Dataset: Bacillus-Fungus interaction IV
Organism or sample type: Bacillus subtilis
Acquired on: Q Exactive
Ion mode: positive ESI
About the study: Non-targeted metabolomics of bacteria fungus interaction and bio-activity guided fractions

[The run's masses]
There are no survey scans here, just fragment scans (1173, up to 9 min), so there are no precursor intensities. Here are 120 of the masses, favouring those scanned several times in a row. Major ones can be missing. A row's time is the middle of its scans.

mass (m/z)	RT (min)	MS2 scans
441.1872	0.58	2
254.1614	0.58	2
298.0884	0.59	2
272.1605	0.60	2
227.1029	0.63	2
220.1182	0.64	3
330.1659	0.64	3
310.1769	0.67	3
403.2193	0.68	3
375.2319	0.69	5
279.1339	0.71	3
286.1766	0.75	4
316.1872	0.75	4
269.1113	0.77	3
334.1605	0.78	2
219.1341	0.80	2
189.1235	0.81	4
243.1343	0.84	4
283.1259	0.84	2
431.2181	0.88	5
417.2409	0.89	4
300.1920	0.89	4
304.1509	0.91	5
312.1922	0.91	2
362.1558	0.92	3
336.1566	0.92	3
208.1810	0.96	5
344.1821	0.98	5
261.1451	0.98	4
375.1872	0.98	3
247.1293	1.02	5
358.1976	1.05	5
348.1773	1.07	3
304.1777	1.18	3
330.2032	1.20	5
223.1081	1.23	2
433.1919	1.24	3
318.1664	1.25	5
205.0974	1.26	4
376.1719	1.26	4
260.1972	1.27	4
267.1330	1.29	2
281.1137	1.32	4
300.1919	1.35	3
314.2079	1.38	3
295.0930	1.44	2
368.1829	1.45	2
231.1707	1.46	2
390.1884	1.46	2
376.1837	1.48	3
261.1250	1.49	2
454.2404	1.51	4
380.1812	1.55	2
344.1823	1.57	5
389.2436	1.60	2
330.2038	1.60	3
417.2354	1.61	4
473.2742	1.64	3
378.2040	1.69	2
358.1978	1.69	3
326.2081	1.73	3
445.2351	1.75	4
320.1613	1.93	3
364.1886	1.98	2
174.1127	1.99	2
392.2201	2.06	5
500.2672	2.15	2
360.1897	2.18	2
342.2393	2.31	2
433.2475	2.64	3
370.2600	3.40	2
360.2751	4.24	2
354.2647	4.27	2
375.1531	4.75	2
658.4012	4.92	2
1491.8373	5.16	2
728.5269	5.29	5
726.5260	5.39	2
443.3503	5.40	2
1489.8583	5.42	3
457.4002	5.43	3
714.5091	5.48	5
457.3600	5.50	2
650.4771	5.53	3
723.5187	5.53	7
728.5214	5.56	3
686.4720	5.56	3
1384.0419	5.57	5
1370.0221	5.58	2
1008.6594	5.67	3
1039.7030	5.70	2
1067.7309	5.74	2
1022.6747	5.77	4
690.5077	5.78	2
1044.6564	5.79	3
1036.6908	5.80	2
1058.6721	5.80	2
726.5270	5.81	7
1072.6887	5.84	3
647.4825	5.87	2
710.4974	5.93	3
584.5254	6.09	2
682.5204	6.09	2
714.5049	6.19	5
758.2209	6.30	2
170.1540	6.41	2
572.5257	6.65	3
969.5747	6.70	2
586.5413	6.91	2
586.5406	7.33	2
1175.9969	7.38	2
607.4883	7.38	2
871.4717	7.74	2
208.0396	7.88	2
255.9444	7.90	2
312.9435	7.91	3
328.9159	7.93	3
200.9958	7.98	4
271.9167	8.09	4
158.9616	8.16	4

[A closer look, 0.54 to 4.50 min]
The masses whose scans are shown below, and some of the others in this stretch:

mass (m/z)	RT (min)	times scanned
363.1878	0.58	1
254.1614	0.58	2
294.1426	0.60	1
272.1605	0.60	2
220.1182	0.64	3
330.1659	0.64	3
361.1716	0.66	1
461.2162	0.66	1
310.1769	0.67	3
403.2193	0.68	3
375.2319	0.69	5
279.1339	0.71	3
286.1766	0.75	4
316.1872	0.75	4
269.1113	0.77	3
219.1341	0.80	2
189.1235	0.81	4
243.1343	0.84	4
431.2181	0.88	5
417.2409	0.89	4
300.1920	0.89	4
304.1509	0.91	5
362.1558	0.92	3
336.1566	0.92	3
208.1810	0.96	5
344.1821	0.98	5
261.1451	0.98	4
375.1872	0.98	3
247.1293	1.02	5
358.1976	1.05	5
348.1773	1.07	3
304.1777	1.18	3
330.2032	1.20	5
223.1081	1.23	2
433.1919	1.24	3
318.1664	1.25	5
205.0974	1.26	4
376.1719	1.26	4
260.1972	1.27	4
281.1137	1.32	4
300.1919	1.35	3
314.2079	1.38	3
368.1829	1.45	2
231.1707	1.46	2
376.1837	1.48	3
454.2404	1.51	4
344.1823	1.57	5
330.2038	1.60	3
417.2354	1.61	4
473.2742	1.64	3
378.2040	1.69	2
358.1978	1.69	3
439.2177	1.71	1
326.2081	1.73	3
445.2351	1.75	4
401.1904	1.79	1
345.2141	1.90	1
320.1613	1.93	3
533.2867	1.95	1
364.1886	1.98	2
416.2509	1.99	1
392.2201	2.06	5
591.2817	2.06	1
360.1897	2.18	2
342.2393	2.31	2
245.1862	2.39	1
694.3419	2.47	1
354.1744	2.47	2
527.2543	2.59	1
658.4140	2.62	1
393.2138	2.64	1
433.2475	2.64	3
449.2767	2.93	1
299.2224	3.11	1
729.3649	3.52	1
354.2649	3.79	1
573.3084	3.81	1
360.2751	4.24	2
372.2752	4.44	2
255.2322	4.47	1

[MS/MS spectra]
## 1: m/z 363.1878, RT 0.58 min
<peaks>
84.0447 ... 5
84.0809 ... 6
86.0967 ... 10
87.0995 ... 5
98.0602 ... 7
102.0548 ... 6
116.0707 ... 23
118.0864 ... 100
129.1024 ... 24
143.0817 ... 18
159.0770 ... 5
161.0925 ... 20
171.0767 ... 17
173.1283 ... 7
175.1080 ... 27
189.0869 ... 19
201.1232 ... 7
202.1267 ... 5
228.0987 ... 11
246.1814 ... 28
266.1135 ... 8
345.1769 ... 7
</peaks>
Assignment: Ion C14H27N4O7+, likely [M+H]+ of C14H26N4O7; structure open.
Annotated peaks: 84.0447 C4H6NO+ | 84.0809 C5H10N+ | 86.0967 C5H12N+ | 98.0602 C5H8NO+ | 102.0548 C4H8NO2+ | 116.0707 C5H10NO2+ | 118.0864 C5H12NO2+ | 129.1024 C6H13N2O+ | 143.0817 C6H11N2O2+ | 159.0770 C6H11N2O3+ | 161.0925 C6H13N2O3+ | 171.0767 C7H11N2O3+ (loss of C7H16N2O4) | 173.1283 C8H17N2O2+ (loss of C6H10N2O5) | 175.1080 C7H15N2O3+ (loss of C7H12N2O4) | 189.0869 C7H13N2O4+ (loss of C7H14N2O3) | 201.1232 C9H17N2O3+ (loss of C5H10N2O4) | 228.0987 C9H14N3O4+ (loss of C5H13NO3) | 246.1814 C11H24N3O3+ (loss of C3H3NO4) | 266.1135 C12H16N3O4+ | 345.1769 C14H25N4O6+ (loss of H2O)
Possible structures for C14H26N4O7 [M+H]+ (probability): CC(C)C(NC(=O)CNC(=O)C(NC(=O)C(N)CO)C(C)O)C(=O)O (in silico) 10% | CC(C)C(NC(=O)CNC(=O)C(CO)NC(=O)C(N)C(C)O)C(=O)O (in silico) 7% | not listed 83%

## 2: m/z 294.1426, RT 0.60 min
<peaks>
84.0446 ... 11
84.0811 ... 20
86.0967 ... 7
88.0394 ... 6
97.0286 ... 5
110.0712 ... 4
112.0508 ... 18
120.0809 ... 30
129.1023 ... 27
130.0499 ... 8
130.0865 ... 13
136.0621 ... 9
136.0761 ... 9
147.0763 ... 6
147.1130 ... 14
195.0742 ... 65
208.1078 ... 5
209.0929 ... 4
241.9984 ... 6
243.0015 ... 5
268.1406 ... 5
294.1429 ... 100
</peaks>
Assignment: Ion C12H21N3NaO4+, likely [M+Na]+ of C12H21N3O4; structure open.
Annotated peaks: 84.0446 C4H6NO+ | 84.0811 C5H10N+ | 86.0967 C5H12N+ | 88.0394 C3H6NO2+ | 97.0286 C5H5O2+ (loss of C7H16N3NaO2) | 110.0712 C5H8N3+ (loss of C7H13NaO4) | 112.0508 C4H6N3O+ (loss of C8H15NaO3) | 120.0809 C8H10N+ (loss of C4H11N2NaO4) | 129.1023 C6H13N2O+ (loss of C6H8NNaO3) | 130.0499 C5H8NO3+ (loss of C7H13N2NaO) | 130.0865 C6H12NO2+ (loss of C6H9N2NaO2) | 136.0761 C8H10NO+ (loss of C4H11N2NaO3) | 147.0763 C5H11N2O3+ (loss of C7H10NNaO) | 147.1130 C6H15N2O2+ (loss of C6H6NNaO2) | 195.0742 C7H12N2NaO3+ (loss of C5H9NO) | 208.1078 C10H14N3O2+ | 209.0929 C10H13N2O3+ | 294.1429 C12H21N3NaO4+ (precursor)

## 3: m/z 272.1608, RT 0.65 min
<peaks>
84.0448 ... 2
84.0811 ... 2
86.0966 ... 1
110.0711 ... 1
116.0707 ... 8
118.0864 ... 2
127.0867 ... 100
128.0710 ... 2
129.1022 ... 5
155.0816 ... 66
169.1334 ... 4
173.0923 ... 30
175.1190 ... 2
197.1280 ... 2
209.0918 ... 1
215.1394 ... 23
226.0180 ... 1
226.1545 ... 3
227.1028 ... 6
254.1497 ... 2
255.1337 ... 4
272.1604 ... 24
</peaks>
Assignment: Comes out with scan 2, and the two masses fit one molecule, C12H21N3O4, as [M+Na]+ there and [M+H]+ here. Likely Gly-Pro-Val, CC(C)C(NC(=O)C1CCCN1C(=O)CN)C(=O)O or a close isomer (C12H21N3O4, [M+H]+). Likely class: Polypeptides.
Annotated peaks: 116.0707 C5H10NO2+ (loss of C7H12N2O2) | 127.0867 C6H11N2O+ (loss of C6H11NO3) | 129.1022 C6H13N2O+ (loss of C6H9NO3) | 155.0816 C7H11N2O2+ (loss of C5H11NO2) | 173.0923 C7H13N2O3+ (loss of C5H9NO) | 215.1394 C10H19N2O3+ (loss of C2H3NO) | 227.1028 C10H15N2O4+ (loss of C2H7N) | 255.1337 C12H19N2O4+ (loss of NH3) | 272.1604 C12H22N3O4+ (precursor)

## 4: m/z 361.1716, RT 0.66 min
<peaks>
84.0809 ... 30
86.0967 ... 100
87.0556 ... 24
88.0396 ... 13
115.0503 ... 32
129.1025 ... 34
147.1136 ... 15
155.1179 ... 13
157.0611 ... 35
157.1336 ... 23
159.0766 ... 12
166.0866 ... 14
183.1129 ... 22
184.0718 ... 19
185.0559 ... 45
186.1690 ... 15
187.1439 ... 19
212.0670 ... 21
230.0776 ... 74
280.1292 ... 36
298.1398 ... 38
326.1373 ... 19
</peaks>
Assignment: Ion C14H25N4O7+, likely [M+H]+ of C14H24N4O7; structure open.
Annotated peaks: 84.0809 C5H10N+ | 86.0967 C5H12N+ | 87.0556 C3H7N2O+ | 88.0396 C3H6NO2+ | 115.0503 C4H7N2O2+ | 129.1025 C6H13N2O+ | 147.1136 C6H15N2O2+ | 155.1179 C8H15N2O+ | 157.0611 C6H9N2O3+ | 157.1336 C8H17N2O+ | 159.0766 C6H11N2O3+ | 166.0866 C9H12NO2+ (loss of C5H13N3O5) | 183.1129 C9H15N2O2+ (loss of C5H10N2O5) | 184.0718 C7H10N3O3+ (loss of C7H15NO4) | 185.0559 C7H9N2O4+ (loss of C7H16N2O3) | 187.1439 C9H19N2O2+ (loss of C5H6N2O5) | 212.0670 C8H10N3O4+ (loss of C6H15NO3) | 230.0776 C8H12N3O5+ (loss of C6H13NO2) | 280.1292 C13H18N3O4+ | 298.1398 C13H20N3O5+ (loss of CH5NO2)

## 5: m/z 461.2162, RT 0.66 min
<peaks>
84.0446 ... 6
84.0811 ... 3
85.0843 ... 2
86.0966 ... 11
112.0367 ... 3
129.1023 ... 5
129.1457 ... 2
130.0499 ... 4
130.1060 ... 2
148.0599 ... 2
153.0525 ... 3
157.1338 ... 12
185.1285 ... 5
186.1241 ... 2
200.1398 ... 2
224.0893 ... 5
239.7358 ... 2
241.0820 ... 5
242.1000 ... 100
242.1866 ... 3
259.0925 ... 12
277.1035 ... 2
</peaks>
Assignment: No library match. No confident formula. Low-mass fragments fit 157.1338 C8H17N2O+, 86.0966 C5H12N+, 84.0446 C4H6NO+.

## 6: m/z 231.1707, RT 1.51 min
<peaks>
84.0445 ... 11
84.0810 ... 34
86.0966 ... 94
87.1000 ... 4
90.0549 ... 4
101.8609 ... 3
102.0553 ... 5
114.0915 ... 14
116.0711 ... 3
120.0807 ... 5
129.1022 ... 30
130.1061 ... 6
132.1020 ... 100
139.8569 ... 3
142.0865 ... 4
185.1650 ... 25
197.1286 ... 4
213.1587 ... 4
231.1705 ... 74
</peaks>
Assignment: Ion C11H23N2O3+, likely [M+H]+ of C11H22N2O3; structure open. Likely class: Carboxylic acids and derivatives.
Annotated peaks: 84.0445 C4H6NO+ (loss of C7H17NO2) | 84.0810 C5H10N+ (loss of C6H13NO3) | 86.0966 C5H12N+ (loss of C6H11NO3) | 90.0549 C3H8NO2+ (loss of C8H15NO) | 102.0553 C4H8NO2+ (loss of C7H15NO) | 114.0915 C6H12NO+ (loss of C5H11NO2) | 120.0807 C8H10N+ | 129.1022 C6H13N2O+ (loss of C5H10O2) | 132.1020 C6H14NO2+ (loss of C5H9NO) | 185.1650 C10H21N2O+ (loss of CH2O2) | 231.1705 C11H23N2O3+ (precursor)

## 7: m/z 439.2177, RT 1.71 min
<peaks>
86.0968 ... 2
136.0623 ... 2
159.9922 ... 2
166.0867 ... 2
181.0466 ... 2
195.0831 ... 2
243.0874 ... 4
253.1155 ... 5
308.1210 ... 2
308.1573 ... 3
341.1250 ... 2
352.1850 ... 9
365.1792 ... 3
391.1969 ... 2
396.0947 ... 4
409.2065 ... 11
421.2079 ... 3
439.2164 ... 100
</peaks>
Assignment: Ion C18H32N4NaO7+, likely [M+Na]+ of C18H32N4O7; structure open. Likely class: Polypeptides. This ion alone may not settle the call.
Annotated peaks: 86.0968 C5H12N+ | 136.0623 C7H8N2O+• | 166.0867 C9H12NO2+ | 243.0874 C11H15O6+ (loss of C7H17N4NaO) | 308.1210 C12H19N3NaO5+ (loss of C6H13NO2) | 308.1573 C13H23N3NaO4+ (loss of C5H9NO3) | 352.1850 C15H27N3NaO5+ (loss of C3H5NO2) | 365.1792 C15H26N4NaO5+ (loss of C3H6O2) | 391.1969 C17H28N4NaO5+ (loss of CH4O2) | 409.2065 C17H30N4NaO6+ (loss of CH2O) | 421.2079 C18H30N4NaO6+ (loss of H2O) | 439.2164 C18H32N4NaO7+ (precursor)

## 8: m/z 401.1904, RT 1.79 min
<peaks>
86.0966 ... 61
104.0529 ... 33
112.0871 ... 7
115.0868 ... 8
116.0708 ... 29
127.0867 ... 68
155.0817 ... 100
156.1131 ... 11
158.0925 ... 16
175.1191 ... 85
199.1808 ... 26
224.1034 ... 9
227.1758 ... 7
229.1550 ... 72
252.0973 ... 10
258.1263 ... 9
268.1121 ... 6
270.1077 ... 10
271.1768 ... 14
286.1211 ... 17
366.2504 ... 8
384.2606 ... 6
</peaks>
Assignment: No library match. No confident formula. Low-mass fragments fit 158.0925 C6H12N3O2+, 156.1131 C7H14N3O+, 155.0817 C7H11N2O2+, 127.0867 C6H11N2O+, 116.0708 C5H10NO2+, 115.0868 C5H11N2O+, 112.0871 C5H10N3+, 86.0966 C5H12N+.

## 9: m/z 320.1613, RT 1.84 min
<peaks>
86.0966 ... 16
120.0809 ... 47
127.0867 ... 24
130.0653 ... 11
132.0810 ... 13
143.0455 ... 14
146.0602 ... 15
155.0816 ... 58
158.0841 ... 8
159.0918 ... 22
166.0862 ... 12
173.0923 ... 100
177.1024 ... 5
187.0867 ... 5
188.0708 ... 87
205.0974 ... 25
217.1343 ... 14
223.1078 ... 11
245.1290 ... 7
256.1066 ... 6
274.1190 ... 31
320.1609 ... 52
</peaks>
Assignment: Tentative composition C16H22N3O4+.
Annotated peaks: 86.0966 C5H12N+ | 120.0809 C8H10N+ | 127.0867 C6H11N2O+ (loss of C10H11NO3) | 130.0653 C9H8N+ (loss of C7H14N2O4) | 132.0810 C9H10N+ (loss of C7H12N2O4) | 143.0455 C5H7N2O3+ (loss of C11H15NO) | 146.0602 C9H8NO+ (loss of C7H14N2O3) | 155.0816 C7H11N2O2+ (loss of C9H11NO2) | 159.0918 C10H11N2+ (loss of C6H11NO4) | 166.0862 C9H12NO2+ (loss of C7H10N2O2) | 173.0923 C7H13N2O3+ (loss of C9H9NO) | 177.1024 C10H13N2O+ (loss of C6H9NO3) | 187.0867 C11H11N2O+ (loss of C5H11NO3) | 188.0708 C11H10NO2+ (loss of C5H12N2O2) | 205.0974 C11H13N2O2+ (loss of C5H9NO2) | 217.1343 C13H17N2O+ (loss of C3H5NO3) | 223.1078 C11H15N2O3+ (loss of C5H7NO) | 245.1290 C14H17N2O2+ (loss of C2H5NO2) | 274.1190 C14H16N3O3+ (loss of C2H6O) | 320.1609 C16H22N3O4+ (precursor)
Possible structures for C16H21N3O4 [M+H]+ (probability): Pro-Gly-Phe, O=C(CNC(=O)C1CCCN1)NC(Cc1ccccc1)C(=O)O 14% | not listed 86%

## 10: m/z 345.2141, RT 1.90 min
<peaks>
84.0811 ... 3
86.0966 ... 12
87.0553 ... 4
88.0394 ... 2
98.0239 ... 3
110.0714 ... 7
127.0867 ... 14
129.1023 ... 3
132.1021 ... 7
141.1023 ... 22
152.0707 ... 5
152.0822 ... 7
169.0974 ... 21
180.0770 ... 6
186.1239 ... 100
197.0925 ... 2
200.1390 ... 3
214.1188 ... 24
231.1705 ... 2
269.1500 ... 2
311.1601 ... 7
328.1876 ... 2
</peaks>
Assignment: Ion C15H29N4O5+, likely [M+H]+ of C15H28N4O5; structure open.
Annotated peaks: 86.0966 C5H12N+ | 87.0553 C3H7N2O+ | 110.0714 C5H8N3+ | 127.0867 C6H11N2O+ | 132.1021 C6H14NO2+ | 141.1023 C7H13N2O+ | 152.0707 C8H10NO2+ (loss of C7H19N3O3) | 152.0822 C7H10N3O+ (loss of C8H19NO4) | 169.0974 C8H13N2O2+ (loss of C7H16N2O3) | 180.0770 C8H10N3O2+ | 186.1239 C8H16N3O2+ (loss of C7H13NO3) | 214.1188 C9H16N3O3+ (loss of C6H13NO2)

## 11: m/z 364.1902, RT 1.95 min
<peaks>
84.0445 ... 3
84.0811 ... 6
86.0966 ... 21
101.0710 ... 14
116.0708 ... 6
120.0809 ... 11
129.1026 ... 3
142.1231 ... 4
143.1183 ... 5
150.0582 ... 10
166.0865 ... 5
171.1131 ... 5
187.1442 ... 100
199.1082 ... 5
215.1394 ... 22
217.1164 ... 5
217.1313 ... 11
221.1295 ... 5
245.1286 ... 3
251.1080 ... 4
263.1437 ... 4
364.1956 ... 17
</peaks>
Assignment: Tentatively Leu-Thr-Met, CSCCC(NC(=O)C(NC(=O)C(N)CC(C)C)C(C)O)C(=O)O or a related isomer (C15H29N3O5S, [M+H]+). Likely class: Polypeptides.
Annotated peaks: 84.0811 C5H10N+ | 86.0966 C5H12N+ | 101.0710 C4H9N2O+ | 116.0708 C5H10NO2+ | 120.0809 C8H10N+ | 142.1231 C8H16NO+ | 143.1183 C7H15N2O+ | 150.0582 C5H12NO2S+ | 166.0865 C9H12NO2+ | 171.1131 C8H15N2O2+ (loss of C7H15NO3S) | 187.1442 C9H19N2O2+ (loss of C6H11NO3S) | 199.1082 C9H15N2O3+ (loss of C6H15NO2S) | 215.1394 C10H19N2O3+ (loss of C5H11NO2S) | 221.1295 C12H17N2O2+

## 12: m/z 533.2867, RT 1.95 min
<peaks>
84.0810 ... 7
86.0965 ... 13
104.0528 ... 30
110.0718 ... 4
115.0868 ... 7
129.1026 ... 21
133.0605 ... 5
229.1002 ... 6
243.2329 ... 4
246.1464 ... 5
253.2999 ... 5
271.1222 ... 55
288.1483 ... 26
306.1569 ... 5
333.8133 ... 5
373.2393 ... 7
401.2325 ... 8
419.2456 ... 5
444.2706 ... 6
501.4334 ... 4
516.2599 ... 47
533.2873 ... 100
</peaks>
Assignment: Ion C21H41N8O6S+, likely [M+H]+ of C21H40N8O6S; structure open. Likely class: Polypeptides.
Annotated peaks: 84.0810 C5H10N+ | 86.0965 C5H12N+ | 104.0528 C4H10NS+ | 110.0718 C5H8N3+ | 115.0868 C5H11N2O+ | 129.1026 C6H13N2O+ | 133.0605 C4H9N2O3+ | 243.2329 C15H31O2+ | 246.1464 C11H16N7+ | 288.1483 C11H22N5O2S+ | 306.1569 C14H20N5O3+ | 373.2393 C16H33N6O2S+ (loss of C5H8N2O4) | 401.2325 C17H33N6O3S+ (loss of C4H8N2O3) | 444.2706 C19H36N6O6+• | 516.2599 C21H38N7O6S+ (loss of NH3) | 533.2873 C21H41N8O6S+ (precursor)

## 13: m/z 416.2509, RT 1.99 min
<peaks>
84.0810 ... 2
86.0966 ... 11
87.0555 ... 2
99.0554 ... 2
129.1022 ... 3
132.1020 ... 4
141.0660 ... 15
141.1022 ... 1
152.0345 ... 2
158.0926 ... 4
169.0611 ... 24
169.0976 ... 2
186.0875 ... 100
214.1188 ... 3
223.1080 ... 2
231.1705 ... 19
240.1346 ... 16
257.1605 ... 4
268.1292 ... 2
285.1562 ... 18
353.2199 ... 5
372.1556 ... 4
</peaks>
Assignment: Ion C18H34N5O6+, likely [M+H]+ of C18H33N5O6; structure open.
Annotated peaks: 86.0966 C5H12N+ | 141.0660 C6H9N2O2+ | 169.0611 C7H9N2O3+ | 186.0875 C7H12N3O3+ | 231.1705 C11H23N2O3+ (loss of C7H11N3O3) | 240.1346 C11H18N3O3+ (loss of C7H16N2O3) | 285.1562 C12H21N4O4+ (loss of C6H13NO2) | 353.2199 C17H29N4O4+ (loss of CH5NO2)

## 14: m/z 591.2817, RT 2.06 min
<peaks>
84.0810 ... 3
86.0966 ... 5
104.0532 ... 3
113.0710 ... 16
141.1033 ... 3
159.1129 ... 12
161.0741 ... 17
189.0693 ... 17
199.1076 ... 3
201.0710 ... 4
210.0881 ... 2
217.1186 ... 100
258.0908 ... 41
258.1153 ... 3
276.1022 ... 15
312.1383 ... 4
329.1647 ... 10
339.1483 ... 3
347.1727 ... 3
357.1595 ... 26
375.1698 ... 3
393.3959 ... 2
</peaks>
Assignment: Ion C24H43N6O9S+, likely [M+H]+ of C24H42N6O9S; structure open. Likely class: Carboxylic acids and derivatives.
Annotated peaks: 86.0966 C5H12N+ | 113.0710 C5H9N2O+ | 159.1129 C7H15N2O2+ | 161.0741 C6H13N2OS+ | 217.1186 C9H17N2O4+ | 329.1647 C14H25N4O3S+
Possible structures for C24H42N6O9S [M+H]+ (probability): CSCCC(NC(=O)CN)C(=O)NC(CO)C(=O)NC(C(=O)N1CCCC1C(=O)NC(C(=O)O)C(C)O)C(C)C (in silico) 17% | not listed 83%

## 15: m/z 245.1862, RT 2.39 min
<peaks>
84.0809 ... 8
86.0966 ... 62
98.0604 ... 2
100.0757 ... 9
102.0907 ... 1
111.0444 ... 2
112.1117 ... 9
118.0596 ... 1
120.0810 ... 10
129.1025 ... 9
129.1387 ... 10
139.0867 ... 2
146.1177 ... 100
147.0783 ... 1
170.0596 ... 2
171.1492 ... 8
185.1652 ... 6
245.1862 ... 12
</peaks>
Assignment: Ion C12H25N2O3+, likely [M+H]+ of C12H24N2O3; structure open. Likely class: Carboxylic acids and derivatives.
Annotated peaks: 84.0809 C5H10N+ (loss of C7H15NO3) | 86.0966 C5H12N+ (loss of C7H13NO3) | 100.0757 C5H10NO+ (loss of C7H15NO2) | 112.1117 C7H14N+ (loss of C5H11NO3) | 120.0810 C8H10N+ | 129.1025 C6H13N2O+ (loss of C6H12O2) | 129.1387 C7H17N2+ (loss of C5H8O3) | 146.1177 C7H16NO2+ (loss of C5H9NO) | 171.1492 C9H19N2O+ (loss of C3H6O2) | 185.1652 C10H21N2O+ (loss of C2H4O2) | 245.1862 C12H25N2O3+ (precursor)

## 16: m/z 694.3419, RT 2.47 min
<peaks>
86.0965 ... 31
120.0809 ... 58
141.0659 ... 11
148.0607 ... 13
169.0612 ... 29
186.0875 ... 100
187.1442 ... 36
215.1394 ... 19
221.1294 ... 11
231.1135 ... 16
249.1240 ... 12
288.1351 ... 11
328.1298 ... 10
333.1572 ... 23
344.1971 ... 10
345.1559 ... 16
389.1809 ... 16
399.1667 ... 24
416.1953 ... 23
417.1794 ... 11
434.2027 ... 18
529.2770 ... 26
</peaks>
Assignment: Ion C31H48N7O11+, likely [M+H]+ of C31H47N7O11; structure open.
Annotated peaks: 86.0965 C5H12N+ | 120.0809 C8H10N+ | 141.0659 C6H9N2O2+ | 148.0607 C5H10NO4+ | 169.0612 C7H9N2O3+ | 186.0875 C7H12N3O3+ | 187.1442 C9H19N2O2+ | 215.1394 C10H19N2O3+ | 221.1294 C12H17N2O2+ | 231.1135 C13H15N2O2+ | 249.1240 C13H17N2O3+ | 288.1351 C15H18N3O3+ | 344.1971 C19H26N3O3+ | 416.1953 C22H28N2O6+• | 417.1794 C22H27NO7+•

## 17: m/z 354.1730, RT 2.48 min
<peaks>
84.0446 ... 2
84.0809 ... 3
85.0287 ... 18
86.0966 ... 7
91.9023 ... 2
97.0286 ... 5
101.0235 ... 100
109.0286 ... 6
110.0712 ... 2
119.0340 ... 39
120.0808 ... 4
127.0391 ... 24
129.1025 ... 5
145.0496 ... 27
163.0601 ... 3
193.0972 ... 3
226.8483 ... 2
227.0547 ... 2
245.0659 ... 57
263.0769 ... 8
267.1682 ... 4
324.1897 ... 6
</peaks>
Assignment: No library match. No confident formula. Low-mass fragments fit 127.0391 C6H7O3+, 119.0340 C4H7O4+, 109.0286 C6H5O2+, 101.0235 C4H5O3+, 86.0966 C5H12N+, 85.0287 C4H5O2+.

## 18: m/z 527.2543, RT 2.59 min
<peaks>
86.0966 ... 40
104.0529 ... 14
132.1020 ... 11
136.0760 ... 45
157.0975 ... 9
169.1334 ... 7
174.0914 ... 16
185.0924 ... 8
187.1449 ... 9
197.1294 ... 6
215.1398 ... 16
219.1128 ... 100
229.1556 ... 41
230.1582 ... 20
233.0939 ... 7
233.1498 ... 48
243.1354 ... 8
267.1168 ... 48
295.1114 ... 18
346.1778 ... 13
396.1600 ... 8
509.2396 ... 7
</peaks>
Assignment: Ion C24H39N4O7S+, likely [M+H]+ of C24H38N4O7S; structure open.
Annotated peaks: 86.0966 C5H12N+ | 104.0529 C4H10NS+ | 132.1020 C6H14NO2+ | 136.0760 C8H10NO+ | 157.0975 C7H13N2O2+ | 169.1334 C9H17N2O+ | 174.0914 C11H12NO+ | 185.0924 C8H13N2O3+ | 187.1449 C9H19N2O2+ | 197.1294 C10H17N2O2+ | 215.1398 C10H19N2O3+ | 219.1128 C12H15N2O2+ | 229.1556 C11H21N2O3+ | 233.1498 C10H21N2O4+ | 295.1114 C14H19N2O3S+ | 396.1600 C18H26N3O5S+ (loss of C6H13NO2)
Possible structures for C24H38N4O7S [M+H]+ (probability): CSCCC(NC(=O)C(N)Cc1ccc(O)cc1)C(=O)NC(C(=O)NC(CC(C)C)C(=O)O)C(C)O (in silico) 7% | CCC(C)C(NC(=O)C(NC(=O)C(CCSC)NC(=O)C(N)Cc1ccc(O)cc1)C(C)O)C(=O)O (in silico) 7% | not listed 86%

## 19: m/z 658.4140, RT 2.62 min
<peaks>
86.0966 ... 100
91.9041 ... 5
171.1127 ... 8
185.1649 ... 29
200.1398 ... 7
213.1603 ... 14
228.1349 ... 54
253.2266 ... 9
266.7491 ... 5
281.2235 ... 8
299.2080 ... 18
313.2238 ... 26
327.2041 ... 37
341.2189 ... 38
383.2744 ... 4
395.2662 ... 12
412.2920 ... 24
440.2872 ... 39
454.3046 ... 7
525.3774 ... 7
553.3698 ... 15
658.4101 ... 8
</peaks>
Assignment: Ion C30H56N7O9+, likely [M+H]+ of C30H55N7O9; structure open.
Annotated peaks: 86.0966 C5H12N+ | 171.1127 C8H15N2O2+ | 185.1649 C10H21N2O+ | 200.1398 C9H18N3O2+ | 213.1603 C11H21N2O2+ | 228.1349 C10H18N3O3+ | 281.2235 C16H29N2O2+ | 299.2080 C14H27N4O3+ | 313.2238 C15H29N4O3+ | 341.2189 C16H29N4O4+ | 395.2662 C20H35N4O4+ | 525.3774 C26H49N6O5+ (loss of C4H7NO4) | 553.3698 C27H49N6O6+ (loss of C3H7NO3) | 658.4101 C30H56N7O9+ (precursor)

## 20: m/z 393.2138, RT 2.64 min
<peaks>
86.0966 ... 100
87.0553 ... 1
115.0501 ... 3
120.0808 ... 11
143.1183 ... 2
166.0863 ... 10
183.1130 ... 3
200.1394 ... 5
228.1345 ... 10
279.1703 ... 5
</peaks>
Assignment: Ion C19H29N4O5+, likely [M+H]+ of C19H28N4O5; structure open. Likely class: Polypeptides.
Annotated peaks: 86.0966 C5H12N+ | 120.0808 C8H10N+ | 166.0863 C9H12NO2+ | 200.1394 C9H18N3O2+ (loss of C10H11NO3) | 228.1345 C10H18N3O3+ (loss of C9H11NO2) | 279.1703 C15H23N2O3+ (loss of C4H6N2O2)
Possible structures for C19H28N4O5 [M+H]+ (probability): CC(C)CC(NC(=O)CNC(=O)CN)C(=O)NC(Cc1ccccc1)C(=O)O (in silico) 17% | not listed 83%

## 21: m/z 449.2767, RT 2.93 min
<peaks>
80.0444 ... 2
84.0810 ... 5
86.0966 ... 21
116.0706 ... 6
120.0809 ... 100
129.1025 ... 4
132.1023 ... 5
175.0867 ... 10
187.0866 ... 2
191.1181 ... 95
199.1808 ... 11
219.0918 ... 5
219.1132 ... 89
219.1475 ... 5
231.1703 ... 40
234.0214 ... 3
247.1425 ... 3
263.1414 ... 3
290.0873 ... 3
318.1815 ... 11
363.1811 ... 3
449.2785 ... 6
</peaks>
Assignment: Ion C23H37N4O5+, likely [M+H]+ of C23H36N4O5; structure open. Likely class: Polypeptides.
Annotated peaks: 84.0810 C5H10N+ | 86.0966 C5H12N+ | 116.0706 C5H10NO2+ | 120.0809 C8H10N+ | 132.1023 C6H14NO2+ | 175.0867 C10H11N2O+ | 191.1181 C11H15N2O+ | 199.1808 C11H23N2O+ | 219.0918 C15H11N2+ | 219.1132 C12H15N2O2+ | 231.1703 C11H23N2O3+ | 318.1815 C17H24N3O3+ (loss of C6H13NO2) | 449.2785 C23H37N4O5+ (precursor)

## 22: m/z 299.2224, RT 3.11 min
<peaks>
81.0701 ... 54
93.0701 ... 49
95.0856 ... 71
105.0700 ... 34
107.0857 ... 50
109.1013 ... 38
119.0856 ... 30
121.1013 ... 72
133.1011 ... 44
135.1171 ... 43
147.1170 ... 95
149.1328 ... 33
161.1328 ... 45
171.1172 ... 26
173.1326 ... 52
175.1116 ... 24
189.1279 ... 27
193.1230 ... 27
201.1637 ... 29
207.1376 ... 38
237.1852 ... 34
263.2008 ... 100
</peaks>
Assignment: Tentative composition C17H31O4+.
Annotated peaks: 81.0701 C6H9+ | 93.0701 C7H9+ | 95.0856 C7H11+ | 105.0700 C8H9+ | 107.0857 C8H11+ (loss of C9H20O4) | 109.1013 C8H13+ (loss of C9H18O4) | 119.0856 C9H11+ | 121.1013 C9H13+ (loss of C8H18O4) | 133.1011 C10H13+ | 135.1171 C10H15+ (loss of C7H16O4) | 147.1170 C11H15+ | 149.1328 C11H17+ (loss of C6H14O4) | 161.1328 C12H17+ | 201.1637 C15H21+ | 237.1852 C15H25O2+ (loss of C2H6O2) | 263.2008 C17H27O2+ (loss of 2 H2O)

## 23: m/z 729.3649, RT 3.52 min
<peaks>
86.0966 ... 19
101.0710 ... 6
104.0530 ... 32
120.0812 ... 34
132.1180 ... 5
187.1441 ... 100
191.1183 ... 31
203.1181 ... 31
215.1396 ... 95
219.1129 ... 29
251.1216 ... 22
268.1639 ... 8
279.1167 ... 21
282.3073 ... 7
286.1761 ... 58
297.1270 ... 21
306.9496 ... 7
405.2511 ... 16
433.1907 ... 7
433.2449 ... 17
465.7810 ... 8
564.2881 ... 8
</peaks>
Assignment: Ion C36H53N6O8S+, likely [M+H]+ of C36H52N6O8S; structure open. Likely class: Carboxylic acids and derivatives.
Annotated peaks: 86.0966 C5H12N+ | 101.0710 C4H9N2O+ | 104.0530 C4H10NS+ | 120.0812 C8H10N+ | 187.1441 C9H19N2O2+ | 191.1183 C11H15N2O+ | 203.1181 C12H15N2O+ | 215.1396 C10H19N2O3+ | 219.1129 C12H15N2O2+ | 251.1216 C13H19N2OS+ | 286.1761 C13H24N3O4+ | 405.2511 C21H33N4O4+

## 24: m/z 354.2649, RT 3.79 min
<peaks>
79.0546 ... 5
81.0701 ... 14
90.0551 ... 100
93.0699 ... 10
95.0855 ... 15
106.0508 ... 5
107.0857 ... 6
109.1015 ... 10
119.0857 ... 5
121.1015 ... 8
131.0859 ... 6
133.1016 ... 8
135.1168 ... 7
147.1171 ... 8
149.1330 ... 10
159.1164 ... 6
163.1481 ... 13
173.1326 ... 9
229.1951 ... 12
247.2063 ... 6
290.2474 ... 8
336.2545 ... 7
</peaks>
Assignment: Level 3: related to FA 16:2 amide of alanine, with +CH2O (+30.0106 Da). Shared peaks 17, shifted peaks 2. Likely C20H35NO4, observed as [M+H]+. The formula is firmer than the structure.
Annotated peaks: 79.0546 C6H7+ | 81.0701 C6H9+ | 90.0551 C3H8NO2+ | 93.0699 C7H9+ | 95.0855 C7H11+ | 107.0857 C8H11+ | 109.1015 C8H13+ | 119.0857 C9H11+ | 121.1015 C9H13+ | 133.1016 C10H13+ | 135.1168 C10H15+ | 147.1171 C11H15+ | 149.1330 C11H17+ | 247.2063 C17H27O+ (loss of C3H9NO3)

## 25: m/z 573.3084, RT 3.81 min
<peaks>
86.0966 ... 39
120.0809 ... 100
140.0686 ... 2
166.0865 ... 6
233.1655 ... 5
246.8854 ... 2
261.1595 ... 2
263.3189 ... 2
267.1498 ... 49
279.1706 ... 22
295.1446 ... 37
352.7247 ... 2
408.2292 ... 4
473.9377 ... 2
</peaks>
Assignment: Ion C33H41N4O5+, likely [M+H]+ of C33H40N4O5; structure open. Likely class: Polypeptides.
Annotated peaks: 86.0966 C5H12N+ | 120.0809 C8H10N+ | 166.0865 C9H12NO2+ | 233.1655 C14H21N2O+ | 267.1498 C17H19N2O+ | 279.1706 C15H23N2O3+ | 295.1446 C18H19N2O2+
Possible structures for C33H40N4O5 [M+H]+ (probability): CC(C)CC(NC(=O)C(Cc1ccccc1)NC(=O)C(N)Cc1ccccc1)C(=O)NC(Cc1ccccc1)C(=O)O (in silico) 15% | CCC(C)C(NC(=O)C(Cc1ccccc1)NC(=O)C(N)Cc1ccccc1)C(=O)NC(Cc1ccccc1)C(=O)O (in silico) 6% | not listed 79%

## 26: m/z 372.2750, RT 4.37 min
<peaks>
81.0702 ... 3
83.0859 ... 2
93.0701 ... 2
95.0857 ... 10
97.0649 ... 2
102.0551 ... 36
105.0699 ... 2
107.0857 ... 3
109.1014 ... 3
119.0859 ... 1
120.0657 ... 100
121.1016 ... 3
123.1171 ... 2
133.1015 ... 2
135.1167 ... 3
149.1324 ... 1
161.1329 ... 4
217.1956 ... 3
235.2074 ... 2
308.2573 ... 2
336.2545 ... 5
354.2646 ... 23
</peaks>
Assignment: Level 3: related to FA 17:1 amide of threonine, with +O -CH2 (+1.9793 Da). (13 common, 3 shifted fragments) That gives C20H37NO5 ([M+H]+). The scaffold is a hypothesis.
Annotated peaks: 81.0702 C6H9+ | 83.0859 C6H11+ | 93.0701 C7H9+ | 95.0857 C7H11+ | 97.0649 C6H9O+ | 102.0551 C4H8NO2+ | 107.0857 C8H11+ | 109.1014 C8H13+ | 120.0657 C4H10NO3+ | 121.1016 C9H13+ | 123.1171 C9H15+ | 135.1167 C10H15+ | 149.1324 C11H17+ | 336.2545 C20H34NO3+ (loss of 2 H2O) | 354.2646 C20H36NO4+ (loss of H2O)

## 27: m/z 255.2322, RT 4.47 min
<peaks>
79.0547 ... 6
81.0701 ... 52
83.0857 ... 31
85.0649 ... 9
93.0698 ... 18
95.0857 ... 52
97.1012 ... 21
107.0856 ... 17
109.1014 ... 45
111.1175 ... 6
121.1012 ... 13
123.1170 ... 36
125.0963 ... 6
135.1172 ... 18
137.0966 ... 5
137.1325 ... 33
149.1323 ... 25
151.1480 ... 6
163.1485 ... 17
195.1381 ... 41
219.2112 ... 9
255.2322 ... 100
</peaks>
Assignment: Ion formula C16H31O2+; adduct and structure open.
Annotated peaks: 79.0547 C6H7+ | 81.0701 C6H9+ (loss of C10H22O2) | 83.0857 C6H11+ (loss of C10H20O2) | 85.0649 C5H9O+ (loss of C11H22O) | 93.0698 C7H9+ | 95.0857 C7H11+ (loss of C9H20O2) | 97.1012 C7H13+ (loss of C9H18O2) | 107.0856 C8H11+ | 109.1014 C8H13+ (loss of C8H18O2) | 111.1175 C8H15+ (loss of C8H16O2) | 121.1012 C9H13+ | 123.1170 C9H15+ (loss of C7H16O2) | 125.0963 C8H13O+ (loss of C8H18O) | 135.1172 C10H15+ | 137.0966 C9H13O+ | 137.1325 C10H17+ (loss of C6H14O2) | 151.1480 C11H19+ (loss of C5H12O2) | 219.2112 C16H27+ (loss of 2 H2O) | 255.2322 C16H31O2+ (precursor)

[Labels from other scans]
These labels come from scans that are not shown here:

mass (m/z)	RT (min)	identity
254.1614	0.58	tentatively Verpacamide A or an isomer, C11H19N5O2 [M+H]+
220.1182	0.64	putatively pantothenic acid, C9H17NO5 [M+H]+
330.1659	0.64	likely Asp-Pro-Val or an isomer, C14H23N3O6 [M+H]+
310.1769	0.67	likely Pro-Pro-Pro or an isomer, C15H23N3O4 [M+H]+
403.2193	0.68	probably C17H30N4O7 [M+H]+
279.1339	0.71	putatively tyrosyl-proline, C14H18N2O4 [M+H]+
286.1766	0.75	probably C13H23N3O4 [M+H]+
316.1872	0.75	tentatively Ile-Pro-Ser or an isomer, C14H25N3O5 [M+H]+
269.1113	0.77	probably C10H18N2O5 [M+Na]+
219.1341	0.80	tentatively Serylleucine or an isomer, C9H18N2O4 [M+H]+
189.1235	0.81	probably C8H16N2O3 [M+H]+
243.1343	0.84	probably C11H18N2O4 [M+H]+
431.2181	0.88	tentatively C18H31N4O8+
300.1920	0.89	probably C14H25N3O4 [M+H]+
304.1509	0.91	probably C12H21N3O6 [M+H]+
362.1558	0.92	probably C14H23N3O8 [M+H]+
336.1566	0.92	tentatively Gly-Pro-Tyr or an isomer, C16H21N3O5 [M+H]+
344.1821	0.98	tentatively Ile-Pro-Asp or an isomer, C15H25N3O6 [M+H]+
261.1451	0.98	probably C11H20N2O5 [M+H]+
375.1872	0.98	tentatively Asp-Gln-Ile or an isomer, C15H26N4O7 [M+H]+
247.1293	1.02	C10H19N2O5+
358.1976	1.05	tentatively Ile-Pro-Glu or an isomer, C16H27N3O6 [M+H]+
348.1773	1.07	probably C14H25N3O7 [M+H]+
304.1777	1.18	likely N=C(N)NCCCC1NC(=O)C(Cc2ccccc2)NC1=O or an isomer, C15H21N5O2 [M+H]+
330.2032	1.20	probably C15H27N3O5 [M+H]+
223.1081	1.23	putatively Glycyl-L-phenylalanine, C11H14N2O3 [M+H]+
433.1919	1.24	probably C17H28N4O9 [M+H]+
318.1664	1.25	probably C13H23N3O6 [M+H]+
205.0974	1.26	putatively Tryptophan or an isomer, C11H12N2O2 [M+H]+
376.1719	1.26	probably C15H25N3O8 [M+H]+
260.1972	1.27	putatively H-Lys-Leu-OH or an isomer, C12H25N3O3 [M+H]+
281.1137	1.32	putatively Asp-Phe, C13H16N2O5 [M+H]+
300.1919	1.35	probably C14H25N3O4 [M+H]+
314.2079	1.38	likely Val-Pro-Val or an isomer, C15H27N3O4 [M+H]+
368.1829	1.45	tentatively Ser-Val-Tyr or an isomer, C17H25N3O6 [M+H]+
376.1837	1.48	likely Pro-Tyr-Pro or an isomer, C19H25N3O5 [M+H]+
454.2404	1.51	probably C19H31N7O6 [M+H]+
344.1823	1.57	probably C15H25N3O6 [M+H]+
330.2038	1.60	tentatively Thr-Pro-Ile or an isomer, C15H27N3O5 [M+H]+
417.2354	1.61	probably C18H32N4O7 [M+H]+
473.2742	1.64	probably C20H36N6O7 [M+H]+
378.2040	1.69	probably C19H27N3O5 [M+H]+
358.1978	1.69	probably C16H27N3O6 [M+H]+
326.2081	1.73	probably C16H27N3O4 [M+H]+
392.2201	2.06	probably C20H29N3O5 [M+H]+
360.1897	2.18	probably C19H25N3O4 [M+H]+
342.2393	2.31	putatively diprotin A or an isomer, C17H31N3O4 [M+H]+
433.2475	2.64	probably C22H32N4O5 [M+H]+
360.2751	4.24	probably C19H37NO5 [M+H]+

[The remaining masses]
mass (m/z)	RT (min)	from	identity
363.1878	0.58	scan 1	probably C14H26N4O7 [M+H]+
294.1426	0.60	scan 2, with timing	probably [M+Na]+ of the molecule that gives 272.1605 (likely Gly-Pro-Val or an isomer)
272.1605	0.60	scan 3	likely Gly-Pro-Val or an isomer, C12H21N3O4 [M+H]+
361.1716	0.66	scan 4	probably C14H24N4O7 [M+H]+
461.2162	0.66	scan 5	no label
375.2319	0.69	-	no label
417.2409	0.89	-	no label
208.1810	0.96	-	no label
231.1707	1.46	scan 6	probably C11H22N2O3 [M+H]+
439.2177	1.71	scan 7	probably C18H32N4O7 [M+Na]+
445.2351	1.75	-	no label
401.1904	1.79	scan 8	no label
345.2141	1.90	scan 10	probably C15H28N4O5 [M+H]+
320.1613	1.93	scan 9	tentatively C16H22N3O4+
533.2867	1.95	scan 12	probably C21H40N8O6S [M+H]+
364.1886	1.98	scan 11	tentatively Leu-Thr-Met or an isomer, C15H29N3O5S [M+H]+
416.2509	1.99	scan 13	probably C18H33N5O6 [M+H]+
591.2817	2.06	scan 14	probably C24H42N6O9S [M+H]+
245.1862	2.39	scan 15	probably C12H24N2O3 [M+H]+
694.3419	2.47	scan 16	probably C31H47N7O11 [M+H]+
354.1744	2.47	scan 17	no label
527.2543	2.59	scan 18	probably C24H38N4O7S [M+H]+
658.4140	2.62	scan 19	probably C30H55N7O9 [M+H]+
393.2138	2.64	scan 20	probably C19H28N4O5 [M+H]+
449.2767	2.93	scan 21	probably C23H36N4O5 [M+H]+
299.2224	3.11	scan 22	tentatively C17H31O4+
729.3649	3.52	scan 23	probably C36H52N6O8S [M+H]+
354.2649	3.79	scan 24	probably C20H35NO4 [M+H]+
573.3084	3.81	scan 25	probably C33H40N4O5 [M+H]+
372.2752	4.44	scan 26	probably C20H37NO5 [M+H]+
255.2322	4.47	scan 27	C16H31O2+

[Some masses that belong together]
- At 0.60 min, 2 masses probably come from one molecule, likely Gly-Pro-Val or an isomer (C12H21N3O4): 272.1605 [M+H]+ and 294.1426 [M+Na]+.